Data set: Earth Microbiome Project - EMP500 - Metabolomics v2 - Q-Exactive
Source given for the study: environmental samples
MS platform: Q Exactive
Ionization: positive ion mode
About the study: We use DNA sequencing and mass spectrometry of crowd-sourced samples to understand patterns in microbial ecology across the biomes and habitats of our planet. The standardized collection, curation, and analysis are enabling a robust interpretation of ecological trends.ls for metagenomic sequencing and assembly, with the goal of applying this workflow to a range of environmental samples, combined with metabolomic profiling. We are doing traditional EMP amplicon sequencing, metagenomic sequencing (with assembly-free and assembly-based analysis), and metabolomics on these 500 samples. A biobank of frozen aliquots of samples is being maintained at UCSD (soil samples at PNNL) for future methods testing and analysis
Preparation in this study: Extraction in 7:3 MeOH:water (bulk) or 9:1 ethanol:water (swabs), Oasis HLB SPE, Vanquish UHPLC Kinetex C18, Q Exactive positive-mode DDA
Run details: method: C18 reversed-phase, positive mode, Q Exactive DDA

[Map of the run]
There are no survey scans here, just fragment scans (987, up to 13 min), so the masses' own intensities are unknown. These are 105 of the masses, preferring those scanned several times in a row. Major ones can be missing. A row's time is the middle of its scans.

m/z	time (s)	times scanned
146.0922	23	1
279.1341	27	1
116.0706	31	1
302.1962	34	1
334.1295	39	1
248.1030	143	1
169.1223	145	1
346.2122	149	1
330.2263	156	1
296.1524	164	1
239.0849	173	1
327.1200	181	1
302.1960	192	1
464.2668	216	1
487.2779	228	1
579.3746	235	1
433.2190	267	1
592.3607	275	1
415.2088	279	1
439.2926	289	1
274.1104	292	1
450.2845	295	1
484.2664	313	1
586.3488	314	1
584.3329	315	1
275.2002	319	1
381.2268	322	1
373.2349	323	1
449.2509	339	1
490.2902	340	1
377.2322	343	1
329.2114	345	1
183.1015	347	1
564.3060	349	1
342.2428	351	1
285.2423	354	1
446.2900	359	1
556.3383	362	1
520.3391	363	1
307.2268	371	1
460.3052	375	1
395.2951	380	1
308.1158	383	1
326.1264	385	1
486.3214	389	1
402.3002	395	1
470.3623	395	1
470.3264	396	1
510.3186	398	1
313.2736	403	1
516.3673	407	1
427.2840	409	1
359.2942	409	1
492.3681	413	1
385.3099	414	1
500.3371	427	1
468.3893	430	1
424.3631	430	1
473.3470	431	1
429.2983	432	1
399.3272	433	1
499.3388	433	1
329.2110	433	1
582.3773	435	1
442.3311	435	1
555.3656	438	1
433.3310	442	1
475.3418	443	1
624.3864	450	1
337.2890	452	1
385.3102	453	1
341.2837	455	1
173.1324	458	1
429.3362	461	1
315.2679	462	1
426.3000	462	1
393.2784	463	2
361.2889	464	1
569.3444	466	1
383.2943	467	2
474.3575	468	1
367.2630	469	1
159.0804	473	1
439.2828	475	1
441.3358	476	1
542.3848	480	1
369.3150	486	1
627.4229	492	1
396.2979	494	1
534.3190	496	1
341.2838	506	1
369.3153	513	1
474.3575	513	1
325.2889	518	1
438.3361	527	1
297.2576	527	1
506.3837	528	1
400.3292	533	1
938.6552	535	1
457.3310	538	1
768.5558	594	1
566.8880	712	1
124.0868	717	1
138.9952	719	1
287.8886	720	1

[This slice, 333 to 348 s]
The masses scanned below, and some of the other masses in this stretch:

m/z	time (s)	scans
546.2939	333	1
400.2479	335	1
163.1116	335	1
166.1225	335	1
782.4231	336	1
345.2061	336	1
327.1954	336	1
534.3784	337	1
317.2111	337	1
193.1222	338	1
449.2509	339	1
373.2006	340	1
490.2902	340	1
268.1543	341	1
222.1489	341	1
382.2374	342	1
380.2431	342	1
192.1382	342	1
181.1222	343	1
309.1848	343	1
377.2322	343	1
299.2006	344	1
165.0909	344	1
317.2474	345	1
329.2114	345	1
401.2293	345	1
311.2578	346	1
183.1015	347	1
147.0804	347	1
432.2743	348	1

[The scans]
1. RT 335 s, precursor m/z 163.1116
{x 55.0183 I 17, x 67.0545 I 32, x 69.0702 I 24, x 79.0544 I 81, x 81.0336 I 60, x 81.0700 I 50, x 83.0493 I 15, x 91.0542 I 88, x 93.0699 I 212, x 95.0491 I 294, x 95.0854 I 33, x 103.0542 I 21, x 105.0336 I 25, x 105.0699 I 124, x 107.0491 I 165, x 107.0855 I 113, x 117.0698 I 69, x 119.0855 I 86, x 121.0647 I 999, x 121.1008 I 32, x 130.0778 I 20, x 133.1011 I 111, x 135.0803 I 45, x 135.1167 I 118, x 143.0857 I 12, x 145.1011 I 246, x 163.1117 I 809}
Composition C11H15O+; not identified further.

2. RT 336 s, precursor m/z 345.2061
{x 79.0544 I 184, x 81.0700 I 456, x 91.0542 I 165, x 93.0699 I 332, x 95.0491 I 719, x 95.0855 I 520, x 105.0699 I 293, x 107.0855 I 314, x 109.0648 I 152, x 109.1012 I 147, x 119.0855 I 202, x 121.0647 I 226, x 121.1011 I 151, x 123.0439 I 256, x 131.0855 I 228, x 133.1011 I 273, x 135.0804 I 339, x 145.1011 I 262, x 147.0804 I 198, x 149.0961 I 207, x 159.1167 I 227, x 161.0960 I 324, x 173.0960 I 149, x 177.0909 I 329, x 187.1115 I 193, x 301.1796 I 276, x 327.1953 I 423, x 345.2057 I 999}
Composition C21H29O4+; not identified further.

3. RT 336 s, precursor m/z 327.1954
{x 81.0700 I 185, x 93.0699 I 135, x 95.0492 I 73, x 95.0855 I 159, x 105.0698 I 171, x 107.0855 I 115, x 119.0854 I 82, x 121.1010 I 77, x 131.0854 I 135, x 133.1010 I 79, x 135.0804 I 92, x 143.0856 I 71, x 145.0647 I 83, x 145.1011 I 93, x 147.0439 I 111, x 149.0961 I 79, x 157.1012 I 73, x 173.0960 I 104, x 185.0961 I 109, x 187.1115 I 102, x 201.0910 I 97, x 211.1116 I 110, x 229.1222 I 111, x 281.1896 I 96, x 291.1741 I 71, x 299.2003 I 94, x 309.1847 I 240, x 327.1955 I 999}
Composition C21H27O3+; not identified further.

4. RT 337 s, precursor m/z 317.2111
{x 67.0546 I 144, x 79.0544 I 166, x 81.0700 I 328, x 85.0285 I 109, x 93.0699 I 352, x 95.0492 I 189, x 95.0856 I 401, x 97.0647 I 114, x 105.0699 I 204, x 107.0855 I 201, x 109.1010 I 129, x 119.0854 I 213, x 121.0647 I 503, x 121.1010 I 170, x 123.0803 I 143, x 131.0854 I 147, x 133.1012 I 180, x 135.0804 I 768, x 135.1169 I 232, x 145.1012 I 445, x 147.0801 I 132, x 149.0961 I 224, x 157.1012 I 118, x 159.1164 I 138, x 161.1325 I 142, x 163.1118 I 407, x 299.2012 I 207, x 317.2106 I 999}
Composition C20H29O3+; not identified further.

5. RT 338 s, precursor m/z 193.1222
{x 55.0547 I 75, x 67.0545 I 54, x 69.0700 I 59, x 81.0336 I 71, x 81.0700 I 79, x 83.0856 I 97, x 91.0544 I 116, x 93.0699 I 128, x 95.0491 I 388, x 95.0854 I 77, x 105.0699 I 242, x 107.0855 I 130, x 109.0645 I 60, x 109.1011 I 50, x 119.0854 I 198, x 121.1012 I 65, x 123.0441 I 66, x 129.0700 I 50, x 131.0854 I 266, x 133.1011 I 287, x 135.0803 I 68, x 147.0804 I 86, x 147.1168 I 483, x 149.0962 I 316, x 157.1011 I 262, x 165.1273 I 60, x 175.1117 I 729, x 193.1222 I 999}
[M+H-H2O]+ of C12H18O3; probably Jasmonic acid, CCC=CCC1C(=O)CCC1CC(=O)O or a near isomer.
Ranked candidates for C12H18O3 [M+H-H2O]+: Jasmonic acid, CCC=CCC1C(=O)CCC1CC(=O)O, p=0.22; not listed, p=0.78

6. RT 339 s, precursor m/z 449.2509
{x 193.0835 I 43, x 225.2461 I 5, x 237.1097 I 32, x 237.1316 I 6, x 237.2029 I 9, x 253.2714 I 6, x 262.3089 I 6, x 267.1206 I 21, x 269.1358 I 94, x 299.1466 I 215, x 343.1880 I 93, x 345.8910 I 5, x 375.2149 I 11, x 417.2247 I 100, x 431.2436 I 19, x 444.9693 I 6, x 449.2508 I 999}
Best ion formula, uncertain: C23H38NaO7+.

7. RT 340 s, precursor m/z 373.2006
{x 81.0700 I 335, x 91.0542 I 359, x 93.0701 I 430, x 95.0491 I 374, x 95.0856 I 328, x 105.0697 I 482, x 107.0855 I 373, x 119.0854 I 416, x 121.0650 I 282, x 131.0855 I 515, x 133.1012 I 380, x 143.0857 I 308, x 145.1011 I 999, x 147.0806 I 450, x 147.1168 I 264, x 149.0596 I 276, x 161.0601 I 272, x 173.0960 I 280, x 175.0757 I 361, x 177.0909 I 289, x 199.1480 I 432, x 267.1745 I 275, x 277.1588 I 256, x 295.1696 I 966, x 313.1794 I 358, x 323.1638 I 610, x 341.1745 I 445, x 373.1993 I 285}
Composition C22H29O5+; not identified further.

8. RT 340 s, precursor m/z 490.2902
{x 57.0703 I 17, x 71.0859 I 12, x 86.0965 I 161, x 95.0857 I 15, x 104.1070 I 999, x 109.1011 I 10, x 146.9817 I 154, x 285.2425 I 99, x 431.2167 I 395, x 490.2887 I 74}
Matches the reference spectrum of LPC 14:0: C22H46NO7P, ion [M+Na]+.

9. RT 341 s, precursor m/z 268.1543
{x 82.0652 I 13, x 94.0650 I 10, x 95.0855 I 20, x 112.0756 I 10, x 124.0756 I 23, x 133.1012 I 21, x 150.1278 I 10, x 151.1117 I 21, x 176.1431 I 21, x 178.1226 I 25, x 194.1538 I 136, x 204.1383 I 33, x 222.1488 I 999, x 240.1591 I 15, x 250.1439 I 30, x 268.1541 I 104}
Likely formula C14H21NO4 ([M+H]+, ion C14H22NO4+).

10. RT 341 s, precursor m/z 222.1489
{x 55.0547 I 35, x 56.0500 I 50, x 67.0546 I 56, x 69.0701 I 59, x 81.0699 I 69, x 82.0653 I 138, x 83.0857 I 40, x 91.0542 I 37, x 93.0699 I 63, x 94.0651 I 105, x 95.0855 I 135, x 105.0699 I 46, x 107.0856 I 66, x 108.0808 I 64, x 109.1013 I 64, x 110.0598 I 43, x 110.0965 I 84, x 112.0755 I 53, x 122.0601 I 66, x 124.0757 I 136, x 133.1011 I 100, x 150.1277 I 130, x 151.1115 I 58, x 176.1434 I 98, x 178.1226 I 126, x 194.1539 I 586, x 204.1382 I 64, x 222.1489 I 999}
Composition C13H20NO2+; not identified further.

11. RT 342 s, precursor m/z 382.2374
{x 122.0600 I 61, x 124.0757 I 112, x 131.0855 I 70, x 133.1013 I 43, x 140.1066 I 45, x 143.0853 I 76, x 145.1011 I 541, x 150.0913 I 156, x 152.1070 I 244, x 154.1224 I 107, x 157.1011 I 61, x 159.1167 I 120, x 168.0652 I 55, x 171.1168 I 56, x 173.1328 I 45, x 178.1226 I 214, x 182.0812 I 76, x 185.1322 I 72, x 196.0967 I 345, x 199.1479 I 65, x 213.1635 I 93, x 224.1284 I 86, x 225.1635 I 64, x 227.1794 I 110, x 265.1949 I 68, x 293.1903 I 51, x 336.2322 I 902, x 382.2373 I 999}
Composition C24H32NO3+; not identified further.

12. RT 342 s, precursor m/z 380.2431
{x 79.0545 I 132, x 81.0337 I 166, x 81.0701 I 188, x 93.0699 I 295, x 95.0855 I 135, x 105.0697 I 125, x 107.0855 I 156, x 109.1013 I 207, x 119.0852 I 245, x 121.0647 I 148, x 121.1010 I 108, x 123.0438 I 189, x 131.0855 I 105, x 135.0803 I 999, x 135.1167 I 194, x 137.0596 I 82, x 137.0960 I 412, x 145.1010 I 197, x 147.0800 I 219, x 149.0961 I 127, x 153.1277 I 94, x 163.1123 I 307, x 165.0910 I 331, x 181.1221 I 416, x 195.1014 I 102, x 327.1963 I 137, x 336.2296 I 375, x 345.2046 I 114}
Likely formula C21H30O5 ([M+NH4]+, ion C21H34NO5+).
Ranked candidates for C21H30O5 [M+NH4]+: CC(=CCCC12CC(=O)OC1O2)CC(O)CC(C)CCCc1ccoc1, p=0.09; CC(=CCCC1C(=O)OC2OC21)CC(O)CC(C)CCCc1ccoc1, p=0.09; not listed, p=0.82

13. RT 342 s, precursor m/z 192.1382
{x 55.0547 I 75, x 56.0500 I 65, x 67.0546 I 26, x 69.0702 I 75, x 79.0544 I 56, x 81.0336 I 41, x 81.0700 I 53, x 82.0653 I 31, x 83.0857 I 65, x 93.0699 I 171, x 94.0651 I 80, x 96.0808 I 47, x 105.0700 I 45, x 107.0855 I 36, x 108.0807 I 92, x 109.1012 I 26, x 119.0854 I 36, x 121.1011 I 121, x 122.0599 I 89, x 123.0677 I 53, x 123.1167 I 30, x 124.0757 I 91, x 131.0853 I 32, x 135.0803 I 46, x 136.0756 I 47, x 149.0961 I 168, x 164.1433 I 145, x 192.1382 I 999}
Likely formula C12H17NO ([M+H]+, ion C12H18NO+).

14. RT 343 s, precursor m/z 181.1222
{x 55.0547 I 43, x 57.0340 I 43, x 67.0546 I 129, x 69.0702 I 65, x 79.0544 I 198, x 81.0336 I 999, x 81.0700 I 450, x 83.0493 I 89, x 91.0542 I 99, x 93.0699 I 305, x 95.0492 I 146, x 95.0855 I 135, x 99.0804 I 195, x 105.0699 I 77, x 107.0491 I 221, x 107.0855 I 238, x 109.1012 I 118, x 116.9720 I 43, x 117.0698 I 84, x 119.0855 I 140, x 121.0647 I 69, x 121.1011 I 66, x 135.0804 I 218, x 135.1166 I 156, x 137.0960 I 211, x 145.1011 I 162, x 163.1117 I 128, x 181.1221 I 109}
Composition C11H17O2+; not identified further.

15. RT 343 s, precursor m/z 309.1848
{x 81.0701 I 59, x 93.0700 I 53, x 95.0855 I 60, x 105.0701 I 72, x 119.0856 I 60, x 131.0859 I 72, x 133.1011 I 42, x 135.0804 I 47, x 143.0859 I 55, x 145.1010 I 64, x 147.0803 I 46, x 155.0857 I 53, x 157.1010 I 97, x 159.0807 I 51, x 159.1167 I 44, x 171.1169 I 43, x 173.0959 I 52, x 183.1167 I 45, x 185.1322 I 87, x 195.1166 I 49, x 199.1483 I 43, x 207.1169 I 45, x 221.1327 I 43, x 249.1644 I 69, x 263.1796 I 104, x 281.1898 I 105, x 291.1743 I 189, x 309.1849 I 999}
Composition C21H25O2+; not identified further.

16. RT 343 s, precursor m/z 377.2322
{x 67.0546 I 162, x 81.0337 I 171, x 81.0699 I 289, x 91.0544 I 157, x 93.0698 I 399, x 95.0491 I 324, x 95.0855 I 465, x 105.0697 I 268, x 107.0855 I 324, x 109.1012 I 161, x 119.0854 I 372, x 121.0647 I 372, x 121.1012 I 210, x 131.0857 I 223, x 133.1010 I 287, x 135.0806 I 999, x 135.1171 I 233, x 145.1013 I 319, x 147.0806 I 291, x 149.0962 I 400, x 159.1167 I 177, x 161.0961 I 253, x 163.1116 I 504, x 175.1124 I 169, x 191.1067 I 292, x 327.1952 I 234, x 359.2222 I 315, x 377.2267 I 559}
Level 3: related to the [M+H]+ ion of a known compound, CC(=O)OC1C(=O)C(C)=C(CCC(C)CC(=O)O)C2(C)CCCC(C)(C)C12, with -H2 (-2.0157 Da). That gives C22H32O5 ([M+H]+). The scaffold is a hypothesis.

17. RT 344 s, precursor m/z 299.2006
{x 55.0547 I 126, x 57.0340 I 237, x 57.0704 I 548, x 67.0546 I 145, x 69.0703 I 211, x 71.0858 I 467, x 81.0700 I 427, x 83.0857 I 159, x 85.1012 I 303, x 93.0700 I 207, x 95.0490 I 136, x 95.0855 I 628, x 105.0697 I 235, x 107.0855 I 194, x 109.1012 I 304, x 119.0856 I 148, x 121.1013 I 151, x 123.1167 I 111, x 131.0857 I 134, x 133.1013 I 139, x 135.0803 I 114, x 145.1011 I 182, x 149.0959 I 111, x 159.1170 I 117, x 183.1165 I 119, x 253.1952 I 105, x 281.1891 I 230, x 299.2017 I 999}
Composition C20H27O2+; not identified further.

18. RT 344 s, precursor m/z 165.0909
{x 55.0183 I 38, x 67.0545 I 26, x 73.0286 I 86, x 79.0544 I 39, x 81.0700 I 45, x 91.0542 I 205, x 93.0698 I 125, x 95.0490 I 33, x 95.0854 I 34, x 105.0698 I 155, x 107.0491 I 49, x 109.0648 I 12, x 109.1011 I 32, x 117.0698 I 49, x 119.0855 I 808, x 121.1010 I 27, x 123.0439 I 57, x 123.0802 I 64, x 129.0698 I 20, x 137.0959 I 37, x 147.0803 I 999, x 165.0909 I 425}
Composition C10H13O2+; not identified further.

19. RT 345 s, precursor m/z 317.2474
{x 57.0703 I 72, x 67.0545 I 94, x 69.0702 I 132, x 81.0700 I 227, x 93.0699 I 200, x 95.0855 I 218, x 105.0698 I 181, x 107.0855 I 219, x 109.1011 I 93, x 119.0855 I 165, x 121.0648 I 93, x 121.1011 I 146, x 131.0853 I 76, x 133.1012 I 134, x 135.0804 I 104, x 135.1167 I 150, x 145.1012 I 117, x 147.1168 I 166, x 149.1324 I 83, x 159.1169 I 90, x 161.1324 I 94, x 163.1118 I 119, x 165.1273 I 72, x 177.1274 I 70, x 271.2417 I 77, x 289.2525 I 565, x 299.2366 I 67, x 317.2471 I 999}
Composition C21H33O2+; not identified further.

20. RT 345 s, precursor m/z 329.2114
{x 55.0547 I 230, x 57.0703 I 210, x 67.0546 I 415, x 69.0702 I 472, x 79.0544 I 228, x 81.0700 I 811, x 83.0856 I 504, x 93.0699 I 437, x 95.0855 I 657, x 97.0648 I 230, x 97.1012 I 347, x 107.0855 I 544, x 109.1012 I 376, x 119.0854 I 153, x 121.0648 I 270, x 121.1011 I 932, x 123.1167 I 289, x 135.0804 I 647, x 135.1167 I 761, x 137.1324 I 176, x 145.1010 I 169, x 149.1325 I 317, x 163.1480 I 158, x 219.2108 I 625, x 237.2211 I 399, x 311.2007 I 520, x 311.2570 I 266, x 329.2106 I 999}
Composition C21H29O3+; not identified further. Another ion of the same compound would help confirm this.

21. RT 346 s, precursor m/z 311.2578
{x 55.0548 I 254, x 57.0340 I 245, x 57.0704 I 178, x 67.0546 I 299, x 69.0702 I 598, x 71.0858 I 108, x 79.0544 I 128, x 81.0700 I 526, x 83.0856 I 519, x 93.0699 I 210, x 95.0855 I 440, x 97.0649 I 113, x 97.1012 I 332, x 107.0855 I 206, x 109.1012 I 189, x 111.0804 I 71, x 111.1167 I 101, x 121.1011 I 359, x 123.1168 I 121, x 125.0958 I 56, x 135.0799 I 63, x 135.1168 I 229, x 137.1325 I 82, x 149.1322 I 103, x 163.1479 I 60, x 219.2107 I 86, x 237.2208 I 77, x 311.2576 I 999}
Composition C19H35O3+; not identified further.

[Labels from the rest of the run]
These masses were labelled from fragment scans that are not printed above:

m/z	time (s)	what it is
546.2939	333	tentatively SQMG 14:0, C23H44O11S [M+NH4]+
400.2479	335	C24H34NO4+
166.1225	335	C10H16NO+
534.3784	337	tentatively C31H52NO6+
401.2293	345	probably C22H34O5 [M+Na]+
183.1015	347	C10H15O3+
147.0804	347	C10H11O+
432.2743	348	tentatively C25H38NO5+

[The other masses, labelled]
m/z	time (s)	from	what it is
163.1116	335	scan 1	C11H15O+
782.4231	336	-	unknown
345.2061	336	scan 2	C21H29O4+
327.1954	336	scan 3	C21H27O3+
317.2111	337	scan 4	C20H29O3+
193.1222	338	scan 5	likely Jasmonic acid or an isomer, C12H18O3 [M+H-H2O]+
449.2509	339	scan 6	tentatively C23H38NaO7+
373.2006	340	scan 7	C22H29O5+
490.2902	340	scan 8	putatively LPC 14:0, C22H46NO7P [M+Na]+
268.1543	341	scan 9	probably C14H21NO4 [M+H]+
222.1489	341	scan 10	C13H20NO2+
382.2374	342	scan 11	C24H32NO3+
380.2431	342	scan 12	probably C21H30O5 [M+NH4]+
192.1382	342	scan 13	probably C12H17NO [M+H]+
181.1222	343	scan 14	C11H17O2+
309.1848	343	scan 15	C21H25O2+
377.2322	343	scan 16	probably C22H32O5 [M+H]+
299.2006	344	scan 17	C20H27O2+
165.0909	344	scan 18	C10H13O2+
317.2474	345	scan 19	C21H33O2+
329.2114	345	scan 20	probably C21H29O3+
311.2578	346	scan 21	C19H35O3+